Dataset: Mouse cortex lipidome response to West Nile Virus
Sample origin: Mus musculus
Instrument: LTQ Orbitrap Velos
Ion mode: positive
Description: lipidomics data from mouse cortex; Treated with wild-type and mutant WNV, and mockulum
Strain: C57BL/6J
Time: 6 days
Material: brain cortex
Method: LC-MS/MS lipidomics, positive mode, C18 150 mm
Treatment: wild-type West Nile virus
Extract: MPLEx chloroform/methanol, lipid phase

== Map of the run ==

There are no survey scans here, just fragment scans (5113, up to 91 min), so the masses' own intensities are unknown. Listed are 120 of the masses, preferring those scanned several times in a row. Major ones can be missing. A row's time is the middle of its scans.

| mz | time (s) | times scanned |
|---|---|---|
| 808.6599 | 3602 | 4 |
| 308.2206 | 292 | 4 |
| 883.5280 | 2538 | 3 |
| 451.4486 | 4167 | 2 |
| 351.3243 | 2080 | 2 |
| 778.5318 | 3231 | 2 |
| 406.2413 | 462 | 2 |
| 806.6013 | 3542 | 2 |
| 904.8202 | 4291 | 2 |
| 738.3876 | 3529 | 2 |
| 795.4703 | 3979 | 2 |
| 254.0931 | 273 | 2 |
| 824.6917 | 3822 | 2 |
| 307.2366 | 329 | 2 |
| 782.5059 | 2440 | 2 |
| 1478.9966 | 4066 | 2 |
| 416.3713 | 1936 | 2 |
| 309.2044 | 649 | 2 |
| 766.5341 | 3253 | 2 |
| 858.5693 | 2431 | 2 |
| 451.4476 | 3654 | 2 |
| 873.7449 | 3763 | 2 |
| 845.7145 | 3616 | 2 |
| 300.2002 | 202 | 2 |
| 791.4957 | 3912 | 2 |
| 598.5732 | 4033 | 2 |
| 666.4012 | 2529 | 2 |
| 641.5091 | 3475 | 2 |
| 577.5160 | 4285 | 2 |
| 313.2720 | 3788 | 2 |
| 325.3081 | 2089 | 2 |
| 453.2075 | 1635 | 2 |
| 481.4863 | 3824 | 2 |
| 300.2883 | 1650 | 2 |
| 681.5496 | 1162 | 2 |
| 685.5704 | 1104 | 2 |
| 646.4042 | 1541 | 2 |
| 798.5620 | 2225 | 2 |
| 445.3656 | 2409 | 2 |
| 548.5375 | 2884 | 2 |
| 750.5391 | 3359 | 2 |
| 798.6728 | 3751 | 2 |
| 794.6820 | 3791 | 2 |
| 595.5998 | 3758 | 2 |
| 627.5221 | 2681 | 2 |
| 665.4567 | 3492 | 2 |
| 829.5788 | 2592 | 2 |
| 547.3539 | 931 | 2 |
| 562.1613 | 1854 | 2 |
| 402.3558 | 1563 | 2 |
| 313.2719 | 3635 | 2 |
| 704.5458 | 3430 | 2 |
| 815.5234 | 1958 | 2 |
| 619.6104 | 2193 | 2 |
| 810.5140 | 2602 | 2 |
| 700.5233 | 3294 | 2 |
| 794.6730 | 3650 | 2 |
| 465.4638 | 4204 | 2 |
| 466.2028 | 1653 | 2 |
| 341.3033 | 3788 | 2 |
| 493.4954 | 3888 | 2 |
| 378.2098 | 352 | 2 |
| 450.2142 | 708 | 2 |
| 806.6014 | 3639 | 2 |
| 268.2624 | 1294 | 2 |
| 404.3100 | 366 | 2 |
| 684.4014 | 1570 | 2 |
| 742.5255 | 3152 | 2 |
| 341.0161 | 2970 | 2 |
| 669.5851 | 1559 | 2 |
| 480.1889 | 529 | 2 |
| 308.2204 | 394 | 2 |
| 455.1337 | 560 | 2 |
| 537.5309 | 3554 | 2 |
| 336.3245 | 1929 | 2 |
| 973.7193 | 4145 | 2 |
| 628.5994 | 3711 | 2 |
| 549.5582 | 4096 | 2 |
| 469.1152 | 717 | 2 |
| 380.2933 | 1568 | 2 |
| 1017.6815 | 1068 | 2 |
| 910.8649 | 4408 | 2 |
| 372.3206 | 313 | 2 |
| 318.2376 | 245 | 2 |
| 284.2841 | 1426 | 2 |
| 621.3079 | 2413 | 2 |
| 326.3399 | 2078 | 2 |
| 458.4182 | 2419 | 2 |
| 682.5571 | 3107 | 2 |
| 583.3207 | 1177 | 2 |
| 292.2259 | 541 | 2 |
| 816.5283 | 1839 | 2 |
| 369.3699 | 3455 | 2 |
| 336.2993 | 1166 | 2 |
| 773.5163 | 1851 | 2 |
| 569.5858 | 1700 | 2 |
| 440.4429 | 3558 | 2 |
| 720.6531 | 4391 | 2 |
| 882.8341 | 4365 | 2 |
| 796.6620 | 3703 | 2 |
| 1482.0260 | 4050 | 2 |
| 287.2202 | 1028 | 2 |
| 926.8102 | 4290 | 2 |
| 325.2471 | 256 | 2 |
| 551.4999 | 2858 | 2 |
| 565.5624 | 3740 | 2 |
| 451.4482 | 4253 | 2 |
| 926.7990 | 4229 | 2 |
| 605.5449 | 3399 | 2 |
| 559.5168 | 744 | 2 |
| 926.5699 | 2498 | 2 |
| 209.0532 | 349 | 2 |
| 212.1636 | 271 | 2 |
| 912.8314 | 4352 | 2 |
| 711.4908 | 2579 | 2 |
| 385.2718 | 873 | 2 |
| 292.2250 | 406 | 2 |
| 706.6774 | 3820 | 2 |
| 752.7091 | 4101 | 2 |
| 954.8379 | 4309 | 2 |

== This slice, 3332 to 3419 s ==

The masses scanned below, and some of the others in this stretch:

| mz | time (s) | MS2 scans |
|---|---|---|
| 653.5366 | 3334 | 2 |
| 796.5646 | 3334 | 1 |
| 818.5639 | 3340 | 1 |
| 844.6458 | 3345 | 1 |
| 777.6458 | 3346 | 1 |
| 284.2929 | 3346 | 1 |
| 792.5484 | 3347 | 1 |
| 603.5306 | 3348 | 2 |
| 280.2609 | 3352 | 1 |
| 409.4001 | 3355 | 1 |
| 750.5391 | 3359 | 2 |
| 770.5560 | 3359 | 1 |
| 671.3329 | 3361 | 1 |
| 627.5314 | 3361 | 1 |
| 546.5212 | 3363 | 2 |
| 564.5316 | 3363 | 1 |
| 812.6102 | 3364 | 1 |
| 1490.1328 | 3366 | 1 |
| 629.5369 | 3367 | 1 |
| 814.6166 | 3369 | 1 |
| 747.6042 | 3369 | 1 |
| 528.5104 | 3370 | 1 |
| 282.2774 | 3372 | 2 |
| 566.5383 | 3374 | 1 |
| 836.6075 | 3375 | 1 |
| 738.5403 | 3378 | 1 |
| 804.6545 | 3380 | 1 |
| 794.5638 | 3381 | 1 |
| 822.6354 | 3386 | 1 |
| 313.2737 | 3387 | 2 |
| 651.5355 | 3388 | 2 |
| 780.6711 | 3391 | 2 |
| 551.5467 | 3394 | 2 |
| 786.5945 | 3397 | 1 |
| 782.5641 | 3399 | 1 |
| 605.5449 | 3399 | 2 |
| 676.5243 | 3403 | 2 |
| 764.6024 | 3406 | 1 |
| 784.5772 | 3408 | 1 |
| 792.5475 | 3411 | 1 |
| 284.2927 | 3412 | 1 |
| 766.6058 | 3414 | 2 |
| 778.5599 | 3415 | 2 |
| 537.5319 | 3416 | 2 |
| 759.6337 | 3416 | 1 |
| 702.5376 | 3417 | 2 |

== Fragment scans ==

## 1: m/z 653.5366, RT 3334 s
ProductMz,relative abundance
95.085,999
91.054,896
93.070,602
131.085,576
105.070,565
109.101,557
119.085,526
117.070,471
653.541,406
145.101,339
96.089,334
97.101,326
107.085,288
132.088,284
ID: Ion formula probably C43H71O4+.

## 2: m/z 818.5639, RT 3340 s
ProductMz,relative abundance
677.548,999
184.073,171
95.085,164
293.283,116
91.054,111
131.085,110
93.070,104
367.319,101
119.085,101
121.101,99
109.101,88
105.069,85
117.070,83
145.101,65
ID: The ion is C47H81NO8P+. Confidence 1.00. Class: Glycerophospholipids.
Fragment ions: 677.548 C45H73O4+; 367.319 C23H43O3+; 293.283 C20H37O+; 184.073 C5H15NO4P+; 145.101 C11H13+; 131.085 C10H11+; 121.101 C9H13+; 119.085 C9H11+; 117.070 C9H9+; 109.101 C8H13+; 105.069 C8H9+; 95.085 C7H11+; 93.070 C7H9+; 91.054 C7H7+

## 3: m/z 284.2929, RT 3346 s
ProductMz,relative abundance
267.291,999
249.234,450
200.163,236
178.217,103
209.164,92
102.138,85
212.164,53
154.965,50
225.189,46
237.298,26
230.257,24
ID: C18H38NO+; most likely C18H37NO as [M+H]+. No structure assigned. Confidence 0.70.

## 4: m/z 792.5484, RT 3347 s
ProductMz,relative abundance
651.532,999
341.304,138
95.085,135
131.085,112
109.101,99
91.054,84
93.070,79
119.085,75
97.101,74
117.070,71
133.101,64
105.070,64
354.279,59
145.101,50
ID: Fragments are those of a phosphatidylethanolamine. Mass fits PE 40:6, C45H78NO8P, as [M+H]+.
Fragment ions: 651.532 C43H71O4+; 354.279 C24H36NO+; 341.304 C21H41O3+; 145.101 C11H13+; 133.101 C10H13+; 131.085 C10H11+; 119.085 C9H11+; 117.070 C9H9+; 109.101 C8H13+; 105.070 C8H9+; 97.101 C7H13+; 95.085 C7H11+; 93.070 C7H9+; 91.054 C7H7+

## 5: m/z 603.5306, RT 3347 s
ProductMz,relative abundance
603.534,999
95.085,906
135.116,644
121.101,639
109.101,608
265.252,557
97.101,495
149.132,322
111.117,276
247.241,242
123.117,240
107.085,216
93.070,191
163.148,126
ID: C39H71O4+; most likely C39H72O5 as [M+H-H2O]+. No structure assigned. Confidence 0.96. Class: Glycerolipids.
Fragment ions: 603.534 C39H71O4+ (precursor); 265.252 C18H33O+; 247.241 C18H31+; 163.148 C12H19+; 149.132 C11H17+; 135.116 C10H15+; 123.117 C9H15+; 121.101 C9H13+; 111.117 C8H15+; 109.101 C8H13+; 107.085 C8H11+; 97.101 C7H13+; 95.085 C7H11+; 93.070 C7H9+

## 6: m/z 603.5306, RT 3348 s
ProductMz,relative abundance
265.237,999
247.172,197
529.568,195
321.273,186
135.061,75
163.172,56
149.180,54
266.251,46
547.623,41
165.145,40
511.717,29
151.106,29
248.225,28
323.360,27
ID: The ion is C39H71O4+. A better scan would help confirm this. Some main peaks are unassigned, so the spectrum may be mixed.

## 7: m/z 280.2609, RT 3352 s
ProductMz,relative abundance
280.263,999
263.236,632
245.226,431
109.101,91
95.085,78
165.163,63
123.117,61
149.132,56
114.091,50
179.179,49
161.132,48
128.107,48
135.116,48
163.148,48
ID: The ion is C18H34NO+. Confidence 1.00. Class: Fatty Acyls.
Fragment ions: 280.263 C18H34NO+ (precursor); 263.236 C18H31O+ loss of NH3; 245.226 C18H29+ loss of H2O + NH3; 179.179 C13H23+; 165.163 C12H21+; 163.148 C12H19+; 149.132 C11H17+; 135.116 C10H15+; 128.107 C7H14NO+; 123.117 C9H15+; 114.091 C6H12NO+; 109.101 C8H13+; 95.085 C7H11+

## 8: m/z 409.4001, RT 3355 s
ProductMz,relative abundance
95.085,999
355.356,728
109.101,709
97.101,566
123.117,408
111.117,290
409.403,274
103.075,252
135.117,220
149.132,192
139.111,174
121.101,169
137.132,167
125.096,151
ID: Best formula C27H52O2 as [M+H]+; not identified further.
Fragment ions: 409.403 C27H53O2+ (precursor); 355.356 C23H47O2+ loss of C4H6; 149.132 C11H17+; 139.111 C9H15O+; 137.132 C10H17+; 135.117 C10H15+; 125.096 C8H13O+; 123.117 C9H15+; 121.101 C9H13+; 111.117 C8H15+; 109.101 C8H13+; 103.075 C5H11O2+; 97.101 C7H13+; 95.085 C7H11+

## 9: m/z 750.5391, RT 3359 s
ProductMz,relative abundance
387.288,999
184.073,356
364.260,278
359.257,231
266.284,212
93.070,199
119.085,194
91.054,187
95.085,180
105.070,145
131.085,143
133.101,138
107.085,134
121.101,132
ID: The ion is C43H77NO7P+. Confidence 1.00. Class: Glycerophospholipids.
Fragment ions: 387.288 C25H39O3+; 364.260 C18H39NO4P+; 359.257 C23H35O3+; 266.284 C18H36N+; 184.073 C5H15NO4P+; 133.101 C10H13+; 131.085 C10H11+; 121.101 C9H13+; 119.085 C9H11+; 107.085 C8H11+; 105.070 C8H9+; 95.085 C7H11+; 93.070 C7H9+; 91.054 C7H7+

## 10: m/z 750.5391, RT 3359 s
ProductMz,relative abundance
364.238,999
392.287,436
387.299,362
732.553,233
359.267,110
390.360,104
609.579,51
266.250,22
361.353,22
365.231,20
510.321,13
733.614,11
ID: C43H77NO7P+; most likely C43H78NO8P as [M+H-H2O]+. No structure assigned.

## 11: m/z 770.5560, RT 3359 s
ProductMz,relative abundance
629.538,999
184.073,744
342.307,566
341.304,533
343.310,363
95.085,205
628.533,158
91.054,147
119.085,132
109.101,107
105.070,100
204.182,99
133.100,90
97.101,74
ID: Neutral losses: C2H8NO4P to 629.538. Small ions: 133.100 C10H13+, 119.085 C9H11+, 109.101 C8H13+, 105.070 C8H9+, 97.101 C7H13+, 95.085 C7H11+, 91.054 C7H7+.

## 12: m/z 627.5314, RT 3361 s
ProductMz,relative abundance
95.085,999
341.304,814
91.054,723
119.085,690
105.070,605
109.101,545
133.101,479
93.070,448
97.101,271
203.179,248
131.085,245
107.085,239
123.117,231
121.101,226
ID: C41H71O4+; most likely C41H72O5 as [M+H-H2O]+. No structure assigned. Confidence 0.95. Class: Glycerolipids.
Fragment ions: 341.304 C21H41O3+; 203.179 C15H23+; 133.101 C10H13+; 131.085 C10H11+; 123.117 C9H15+; 121.101 C9H13+; 119.085 C9H11+; 109.101 C8H13+; 107.085 C8H11+; 105.070 C8H9+; 97.101 C7H13+; 95.085 C7H11+; 93.070 C7H9+; 91.054 C7H7+

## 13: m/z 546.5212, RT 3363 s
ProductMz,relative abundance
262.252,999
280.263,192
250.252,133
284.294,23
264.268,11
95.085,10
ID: Tentatively the lipid Cer 36:2;O2 (C36H69NO3, [M+H-H2O]+). Confidence 0.63.
Fragment ions: 280.263 C18H34NO+; 262.252 C18H32N+; 250.252 C17H32N+

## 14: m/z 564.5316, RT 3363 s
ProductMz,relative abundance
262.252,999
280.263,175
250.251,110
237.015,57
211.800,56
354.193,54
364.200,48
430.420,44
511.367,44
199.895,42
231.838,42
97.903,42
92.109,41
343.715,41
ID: Tentatively the lipid Cer 36:2;O2 (C36H69NO3, [M+H]+). A better scan would help confirm this. Confidence 0.59.
Fragment ions: 280.263 C18H34NO+; 262.252 C18H32N+

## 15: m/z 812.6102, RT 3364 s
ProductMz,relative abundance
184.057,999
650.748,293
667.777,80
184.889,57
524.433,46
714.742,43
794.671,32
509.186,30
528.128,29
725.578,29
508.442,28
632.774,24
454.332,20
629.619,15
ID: Ion formula probably C44H88NNaO8P+. Confidence 0.55. Class: Glycerophospholipids.
Fragment ions: 184.057 C6H11NNaO4+

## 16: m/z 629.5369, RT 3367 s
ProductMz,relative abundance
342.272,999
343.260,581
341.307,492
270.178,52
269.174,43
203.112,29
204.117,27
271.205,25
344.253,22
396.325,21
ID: Ion formula probably C41H71O4+. The selected precursor is its M+2 isotope peak.

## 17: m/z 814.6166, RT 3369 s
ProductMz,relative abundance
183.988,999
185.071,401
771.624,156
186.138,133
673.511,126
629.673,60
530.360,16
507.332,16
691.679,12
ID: Ion formula probably C44H88NNaO8P+. The selected precursor is its M+2 isotope peak.

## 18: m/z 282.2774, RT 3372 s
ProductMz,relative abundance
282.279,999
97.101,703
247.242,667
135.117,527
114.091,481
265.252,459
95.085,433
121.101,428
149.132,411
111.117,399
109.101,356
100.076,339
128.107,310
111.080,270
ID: Tentatively the lipid FA 18:1 amide (C18H35NO, [M+H]+). Confidence 0.53.
Fragment ions: 282.279 C18H36NO+ (precursor); 265.252 C18H33O+ loss of NH3; 247.242 C18H31+ loss of H2O + NH3; 149.132 C11H17+; 135.117 C10H15+; 128.107 C7H14NO+; 121.101 C9H13+; 114.091 C6H12NO+; 111.117 C8H15+; 111.080 C7H11O+; 109.101 C8H13+; 100.076 C5H10NO+; 97.101 C7H13+; 95.085 C7H11+

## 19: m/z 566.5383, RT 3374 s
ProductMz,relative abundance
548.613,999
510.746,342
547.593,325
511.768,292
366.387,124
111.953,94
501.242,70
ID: Likely inorganic or metal-containing ion. Confidence 0.65.

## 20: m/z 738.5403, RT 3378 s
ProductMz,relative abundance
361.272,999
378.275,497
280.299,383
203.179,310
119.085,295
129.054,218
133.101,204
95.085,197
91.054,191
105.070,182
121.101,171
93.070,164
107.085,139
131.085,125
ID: The ion is C42H77NO7P+. Confidence 1.00. Class: Glycerophospholipids.
Fragment ions: 378.275 C19H41NO4P+; 361.272 C23H37O3+; 280.299 C19H38N+; 203.179 C15H23+; 133.101 C10H13+; 131.085 C10H11+; 129.054 C6H9O3+; 121.101 C9H13+; 119.085 C9H11+; 107.085 C8H11+; 105.070 C8H9+; 95.085 C7H11+; 93.070 C7H9+; 91.054 C7H7+

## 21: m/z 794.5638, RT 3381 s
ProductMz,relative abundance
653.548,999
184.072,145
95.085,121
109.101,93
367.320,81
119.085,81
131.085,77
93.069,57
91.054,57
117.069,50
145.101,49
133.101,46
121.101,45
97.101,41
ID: The ion is C45H81NO8P+. Confidence 1.00. Class: Glycerophospholipids.
Fragment ions: 653.548 C43H73O4+; 367.320 C23H43O3+; 184.072 C5H15NO4P+; 145.101 C11H13+; 133.101 C10H13+; 131.085 C10H11+; 121.101 C9H13+; 119.085 C9H11+; 117.069 C9H9+; 109.101 C8H13+; 97.101 C7H13+; 95.085 C7H11+; 93.069 C7H9+; 91.054 C7H7+

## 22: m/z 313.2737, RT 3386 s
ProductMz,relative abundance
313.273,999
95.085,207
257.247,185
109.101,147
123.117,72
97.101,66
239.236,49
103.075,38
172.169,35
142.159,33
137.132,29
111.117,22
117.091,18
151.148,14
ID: Likely the lipid MG 16:0 (C19H38O4, [M+H-H2O]+). Confidence 0.73.
Fragment ions: 313.273 C19H37O3+ (precursor); 257.247 C16H33O2+ loss of C3H4O; 239.236 C16H31O+ loss of C3H6O2; 151.148 C11H19+; 137.132 C10H17+; 123.117 C9H15+; 117.091 C6H13O2+; 111.117 C8H15+; 109.101 C8H13+; 103.075 C5H11O2+; 97.101 C7H13+; 95.085 C7H11+

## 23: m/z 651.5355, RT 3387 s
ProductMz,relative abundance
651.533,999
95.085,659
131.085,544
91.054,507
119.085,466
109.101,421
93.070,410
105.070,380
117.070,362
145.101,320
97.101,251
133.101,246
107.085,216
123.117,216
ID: C43H71O4+; most likely C43H72O5 as [M+H-H2O]+. No structure assigned. Confidence 0.95. Class: Glycerolipids.
Fragment ions: 651.533 C43H71O4+ (precursor); 145.101 C11H13+; 133.101 C10H13+; 131.085 C10H11+; 123.117 C9H15+; 119.085 C9H11+; 117.070 C9H9+; 109.101 C8H13+; 107.085 C8H11+; 105.070 C8H9+; 97.101 C7H13+; 95.085 C7H11+; 93.070 C7H9+; 91.054 C7H7+

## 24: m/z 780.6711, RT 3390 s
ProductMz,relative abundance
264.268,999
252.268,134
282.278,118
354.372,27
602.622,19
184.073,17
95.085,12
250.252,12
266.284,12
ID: C47H90NO7+; most likely C47H91NO8 as [M+H-H2O]+. No structure assigned. Confidence 0.99. Class: Sphingolipids.
Fragment ions: 282.278 C18H36NO+; 264.268 C18H34N+; 252.268 C17H34N+

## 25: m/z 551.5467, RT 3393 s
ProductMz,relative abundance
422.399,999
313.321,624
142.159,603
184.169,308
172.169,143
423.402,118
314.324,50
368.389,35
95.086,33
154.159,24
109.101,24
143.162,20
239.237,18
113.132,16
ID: C35H71N2O2+; most likely C35H70N2O2 as [M+H]+. No structure assigned. Confidence 0.98. Class: Fatty Acyls.
Fragment ions: 422.399 C27H52NO2+; 313.321 C19H41N2O+; 184.169 C11H22NO+; 172.169 C10H22NO+; 142.159 C9H20N+

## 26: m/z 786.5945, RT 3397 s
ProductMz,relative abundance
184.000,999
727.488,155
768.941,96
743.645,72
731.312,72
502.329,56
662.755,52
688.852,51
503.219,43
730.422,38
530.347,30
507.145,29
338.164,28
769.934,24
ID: Ion formula probably C44H85NO8P+. A better scan would help confirm this. Confidence 0.71.
Fragment ions: 502.329 C26H49NO6P+; 184.000 C3H7NO6P+

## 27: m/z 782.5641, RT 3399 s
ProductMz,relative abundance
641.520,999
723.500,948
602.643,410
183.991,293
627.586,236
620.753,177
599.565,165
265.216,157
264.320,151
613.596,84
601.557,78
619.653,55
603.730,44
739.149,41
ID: Ion formula probably C44H81NO8P+. A better scan would help confirm this.

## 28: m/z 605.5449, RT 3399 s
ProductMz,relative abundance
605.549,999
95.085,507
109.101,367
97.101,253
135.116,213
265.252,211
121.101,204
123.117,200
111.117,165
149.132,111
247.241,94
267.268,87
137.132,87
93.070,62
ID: C39H73O4+; most likely C39H74O5 as [M+H-H2O]+. No structure assigned. Confidence 0.95. Class: Glycerolipids.
Fragment ions: 605.549 C39H73O4+ (precursor); 267.268 C18H35O+; 265.252 C18H33O+; 247.241 C18H31+; 149.132 C11H17+; 137.132 C10H17+; 135.116 C10H15+; 123.117 C9H15+; 121.101 C9H13+; 111.117 C8H15+; 109.101 C8H13+; 97.101 C7H13+; 95.085 C7H11+; 93.070 C7H9+

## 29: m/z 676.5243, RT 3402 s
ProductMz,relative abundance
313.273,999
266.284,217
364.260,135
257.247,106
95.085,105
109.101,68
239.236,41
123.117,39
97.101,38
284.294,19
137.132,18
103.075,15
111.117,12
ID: C37H75NO7P+; most likely C37H74NO7P as [M+H]+. No structure assigned. Confidence 0.98. Class: Glycerophospholipids.
Fragment ions: 364.260 C18H39NO4P+; 313.273 C19H37O3+; 266.284 C18H36N+; 257.247 C16H33O2+; 239.236 C16H31O+; 109.101 C8H13+; 95.085 C7H11+

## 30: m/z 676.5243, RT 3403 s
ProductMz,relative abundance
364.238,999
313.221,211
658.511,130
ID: Tentatively the lipid PC O-29:1 (C37H74NO7P, [M+H]+). Confidence 0.56.

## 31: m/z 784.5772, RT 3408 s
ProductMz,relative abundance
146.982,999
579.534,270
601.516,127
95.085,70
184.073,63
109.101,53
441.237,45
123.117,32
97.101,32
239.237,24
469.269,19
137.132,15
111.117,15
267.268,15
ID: Ion formula probably C42H84NNaO8P+. Confidence 0.63. Class: Glycerophospholipids.
Fragment ions: 579.534 C37H71O4+; 441.237 C21H39NaO6P+; 146.982 C2H5NaO4P+; 109.101 C8H13+; 95.085 C7H11+

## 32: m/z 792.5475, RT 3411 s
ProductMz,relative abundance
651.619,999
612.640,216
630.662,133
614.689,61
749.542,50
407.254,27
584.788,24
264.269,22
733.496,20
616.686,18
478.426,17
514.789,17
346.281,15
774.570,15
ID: Ion formula probably C45H79NO8P+. A better scan would help confirm this. Some main peaks are unassigned, so the spectrum may be mixed.

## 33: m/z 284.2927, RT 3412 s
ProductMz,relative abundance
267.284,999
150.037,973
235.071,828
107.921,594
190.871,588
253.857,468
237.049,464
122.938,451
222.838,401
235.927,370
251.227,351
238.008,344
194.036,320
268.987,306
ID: Ion formula probably C18H38NO+. Some main peaks are unassigned, so the spectrum may be mixed.

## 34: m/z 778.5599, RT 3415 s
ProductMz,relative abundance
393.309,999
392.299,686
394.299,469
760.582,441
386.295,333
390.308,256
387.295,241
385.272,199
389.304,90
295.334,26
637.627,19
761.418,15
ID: Ion formula probably C45H79NO7P+. The selected precursor is its M+2 isotope peak.

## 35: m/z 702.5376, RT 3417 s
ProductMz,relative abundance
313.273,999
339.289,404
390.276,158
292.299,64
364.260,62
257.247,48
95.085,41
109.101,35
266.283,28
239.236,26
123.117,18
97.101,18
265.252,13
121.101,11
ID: The ion is C39H77NO7P+. Confidence 0.99. Class: Glycerophospholipids.
Fragment ions: 390.276 C20H41NO4P+; 364.260 C18H39NO4P+; 339.289 C21H39O3+; 313.273 C19H37O3+; 292.299 C20H38N+; 257.247 C16H33O2+; 95.085 C7H11+

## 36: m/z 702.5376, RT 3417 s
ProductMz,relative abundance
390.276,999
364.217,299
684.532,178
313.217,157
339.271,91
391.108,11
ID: Tentatively the lipid PE O-34:2 (C39H76NO7P, [M+H]+). Confidence 0.63.
Fragment ions: 684.532 C39H75NO6P+ loss of H2O; 390.276 C20H41NO4P+

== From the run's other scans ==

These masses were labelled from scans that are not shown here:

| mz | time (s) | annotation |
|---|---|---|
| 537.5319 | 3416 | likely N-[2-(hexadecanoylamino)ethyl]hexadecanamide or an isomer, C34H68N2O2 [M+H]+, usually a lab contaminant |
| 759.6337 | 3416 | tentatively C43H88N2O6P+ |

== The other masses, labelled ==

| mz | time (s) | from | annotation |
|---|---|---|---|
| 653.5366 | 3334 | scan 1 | perhaps an isotope peak of C43H71O4+ |
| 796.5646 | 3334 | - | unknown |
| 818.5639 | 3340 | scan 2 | C47H81NO8P+ |
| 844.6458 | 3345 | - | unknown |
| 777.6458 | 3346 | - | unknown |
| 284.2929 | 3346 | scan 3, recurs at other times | probably C18H37NO [M+H]+ (perhaps background, or a peak's tail) |
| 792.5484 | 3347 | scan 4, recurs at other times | PE 40:6, C45H78NO8P [M+H]+ (perhaps background, or a peak's tail) |
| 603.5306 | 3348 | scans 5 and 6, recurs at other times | probably C39H72O5 [M+H-H2O]+ (perhaps background, or a peak's tail) |
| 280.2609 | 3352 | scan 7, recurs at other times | C18H34NO+ (perhaps background, or a peak's tail) |
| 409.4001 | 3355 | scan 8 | probably C27H52O2 [M+H]+ |
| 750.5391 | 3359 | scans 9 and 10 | probably C43H78NO8P [M+H-H2O]+ |
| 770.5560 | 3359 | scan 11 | unknown |
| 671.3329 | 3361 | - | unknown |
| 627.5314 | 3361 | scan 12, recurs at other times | probably C41H72O5 [M+H-H2O]+ (perhaps background, or a peak's tail) |
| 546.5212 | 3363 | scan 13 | tentatively Cer 36:2;O2, C36H69NO3 [M+H-H2O]+ |
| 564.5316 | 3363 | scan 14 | tentatively Cer 36:2;O2, C36H69NO3 [M+H]+ |
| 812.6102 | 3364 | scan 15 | tentatively C44H88NNaO8P+ |
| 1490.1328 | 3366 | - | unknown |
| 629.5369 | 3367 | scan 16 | perhaps an isotope peak of C41H71O4+ |
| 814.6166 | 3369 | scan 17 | perhaps an isotope peak of C44H88NNaO8P+ |
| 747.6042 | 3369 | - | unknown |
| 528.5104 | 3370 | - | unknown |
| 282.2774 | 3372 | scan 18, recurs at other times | tentatively FA 18:1 amide, C18H35NO [M+H]+, usually a lab contaminant (perhaps background, or a peak's tail) |
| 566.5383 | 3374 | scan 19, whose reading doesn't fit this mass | unknown |
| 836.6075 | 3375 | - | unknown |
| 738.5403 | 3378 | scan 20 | C42H77NO7P+ |
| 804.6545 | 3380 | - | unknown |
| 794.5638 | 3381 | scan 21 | C45H81NO8P+ |
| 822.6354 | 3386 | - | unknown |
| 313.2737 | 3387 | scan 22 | likely MG 16:0, C19H38O4 [M+H-H2O]+ |
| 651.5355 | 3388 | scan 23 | probably C43H72O5 [M+H-H2O]+ |
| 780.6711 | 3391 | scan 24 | probably C47H91NO8 [M+H-H2O]+ |
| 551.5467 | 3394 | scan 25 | probably C35H70N2O2 [M+H]+ |
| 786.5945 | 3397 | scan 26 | tentatively C44H85NO8P+ |
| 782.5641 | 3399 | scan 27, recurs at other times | tentatively C44H81NO8P+ (perhaps background, or a peak's tail) |
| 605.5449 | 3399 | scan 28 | probably C39H74O5 [M+H-H2O]+ |
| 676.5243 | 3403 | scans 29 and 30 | tentatively PC O-29:1, C37H74NO7P [M+H]+ |
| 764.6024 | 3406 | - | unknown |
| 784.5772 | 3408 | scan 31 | tentatively C42H84NNaO8P+ |
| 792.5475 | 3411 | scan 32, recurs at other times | tentatively C45H79NO8P+ (the spectrum may be mixed) (perhaps background, or a peak's tail) |
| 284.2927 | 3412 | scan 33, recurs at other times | tentatively C18H38NO+ (the spectrum may be mixed) (perhaps background, or a peak's tail) |
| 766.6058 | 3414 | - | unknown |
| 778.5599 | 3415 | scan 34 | perhaps an isotope peak of C45H79NO7P+ |
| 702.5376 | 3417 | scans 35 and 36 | tentatively PE O-34:2, C39H76NO7P [M+H]+ |